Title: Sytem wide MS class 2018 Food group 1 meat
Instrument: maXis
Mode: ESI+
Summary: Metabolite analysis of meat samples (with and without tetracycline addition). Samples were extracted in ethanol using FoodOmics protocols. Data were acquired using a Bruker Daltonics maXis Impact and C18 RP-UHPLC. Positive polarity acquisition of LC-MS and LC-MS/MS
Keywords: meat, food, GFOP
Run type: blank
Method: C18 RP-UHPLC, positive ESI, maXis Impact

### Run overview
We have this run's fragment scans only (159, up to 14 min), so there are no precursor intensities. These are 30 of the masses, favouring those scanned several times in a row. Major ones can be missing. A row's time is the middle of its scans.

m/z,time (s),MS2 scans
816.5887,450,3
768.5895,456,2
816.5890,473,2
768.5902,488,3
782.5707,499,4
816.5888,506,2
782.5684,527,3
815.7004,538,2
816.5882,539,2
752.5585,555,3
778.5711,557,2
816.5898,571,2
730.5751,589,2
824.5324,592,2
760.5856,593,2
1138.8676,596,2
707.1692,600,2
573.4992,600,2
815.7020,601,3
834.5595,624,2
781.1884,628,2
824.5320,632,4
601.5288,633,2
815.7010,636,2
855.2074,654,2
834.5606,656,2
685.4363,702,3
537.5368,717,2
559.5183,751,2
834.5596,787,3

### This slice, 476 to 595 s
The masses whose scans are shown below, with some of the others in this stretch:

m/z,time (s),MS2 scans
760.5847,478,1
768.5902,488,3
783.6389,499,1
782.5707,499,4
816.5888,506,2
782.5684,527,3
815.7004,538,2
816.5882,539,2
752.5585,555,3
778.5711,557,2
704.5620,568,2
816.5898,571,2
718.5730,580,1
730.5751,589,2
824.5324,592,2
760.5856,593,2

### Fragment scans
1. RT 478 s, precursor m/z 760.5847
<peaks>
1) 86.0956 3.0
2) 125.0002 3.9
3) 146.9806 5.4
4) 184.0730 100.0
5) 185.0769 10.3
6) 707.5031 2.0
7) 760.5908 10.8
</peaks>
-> C42H83NO8P+; most likely C42H82NO8P as [M+H]+. No structure assigned. (p = 0.92) Class: Glycerophospholipids.

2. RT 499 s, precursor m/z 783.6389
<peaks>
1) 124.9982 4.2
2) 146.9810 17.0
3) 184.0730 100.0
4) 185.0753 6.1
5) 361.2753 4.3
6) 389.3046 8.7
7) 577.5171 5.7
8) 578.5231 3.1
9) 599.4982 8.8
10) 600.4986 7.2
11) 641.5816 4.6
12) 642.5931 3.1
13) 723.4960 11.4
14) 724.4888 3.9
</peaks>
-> C45H88N2O6P+; most likely C45H87N2O6P as [M+H]+. No structure assigned. (p = 0.95). Class: Sphingolipids.
Annotated peaks: 389.3046 = C25H41O3+; 124.9982 = C4HN2O3+

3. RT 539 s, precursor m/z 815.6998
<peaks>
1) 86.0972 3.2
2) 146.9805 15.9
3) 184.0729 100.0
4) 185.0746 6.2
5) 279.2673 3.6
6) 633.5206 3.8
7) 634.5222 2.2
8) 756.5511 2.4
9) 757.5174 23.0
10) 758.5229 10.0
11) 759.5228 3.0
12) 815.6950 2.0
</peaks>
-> C47H96N2O6P+; most likely C47H95N2O6P as [M+H]+. No structure assigned. (p = 0.94)

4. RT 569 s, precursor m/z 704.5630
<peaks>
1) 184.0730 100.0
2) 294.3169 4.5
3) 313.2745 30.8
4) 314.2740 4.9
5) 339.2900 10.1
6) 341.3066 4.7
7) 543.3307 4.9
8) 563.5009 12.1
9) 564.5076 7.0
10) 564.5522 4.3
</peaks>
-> ether phosphatidylcholine; PC O-31:1; C39H78NO7P; [M+H]+.
Annotated peaks: 563.5009 = C36H67O4+; 341.3066 = C21H41O3+; 339.2900 = C21H39O3+; 313.2745 = C19H37O3+; 294.3169 = C20H40N+

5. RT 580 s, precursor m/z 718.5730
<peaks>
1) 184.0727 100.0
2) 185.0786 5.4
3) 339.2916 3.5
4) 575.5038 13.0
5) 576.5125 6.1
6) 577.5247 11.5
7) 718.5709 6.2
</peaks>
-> ether phosphatidylcholine; PC O-32:1; C40H80NO7P; [M+H]+.
Annotated peaks: 718.5709 = precursor; 576.5125 = C33H71NO4P+; 575.5038 = C37H67O4+

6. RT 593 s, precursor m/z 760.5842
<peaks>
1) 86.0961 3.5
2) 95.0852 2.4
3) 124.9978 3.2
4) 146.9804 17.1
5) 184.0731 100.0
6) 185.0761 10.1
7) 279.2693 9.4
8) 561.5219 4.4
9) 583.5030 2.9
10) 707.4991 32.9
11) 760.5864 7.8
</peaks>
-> C42H83NO8P+; most likely C42H82NO8P as [M+H]+. No structure assigned. (p = 1.00). Class: Glycerophospholipids.
Annotated peaks: 760.5864 = precursor; 561.5219 = C37H69O3+; 279.2693 = C19H35O+

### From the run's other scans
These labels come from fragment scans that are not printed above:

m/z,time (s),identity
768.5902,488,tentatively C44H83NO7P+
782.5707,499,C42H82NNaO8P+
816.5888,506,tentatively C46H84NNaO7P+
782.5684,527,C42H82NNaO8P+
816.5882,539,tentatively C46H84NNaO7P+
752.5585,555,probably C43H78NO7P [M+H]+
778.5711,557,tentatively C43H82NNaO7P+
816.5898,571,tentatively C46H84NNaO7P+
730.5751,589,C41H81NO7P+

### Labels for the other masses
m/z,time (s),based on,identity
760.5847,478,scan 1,probably C42H82NO8P [M+H]+
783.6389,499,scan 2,probably C45H87N2O6P [M+H]+
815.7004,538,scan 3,probably C47H95N2O6P [M+H]+
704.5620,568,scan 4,"PC O-31:1, C39H78NO7P [M+H]+"
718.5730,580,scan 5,"PC O-32:1, C40H80NO7P [M+H]+"
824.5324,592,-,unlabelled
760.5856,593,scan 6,probably C42H82NO8P [M+H]+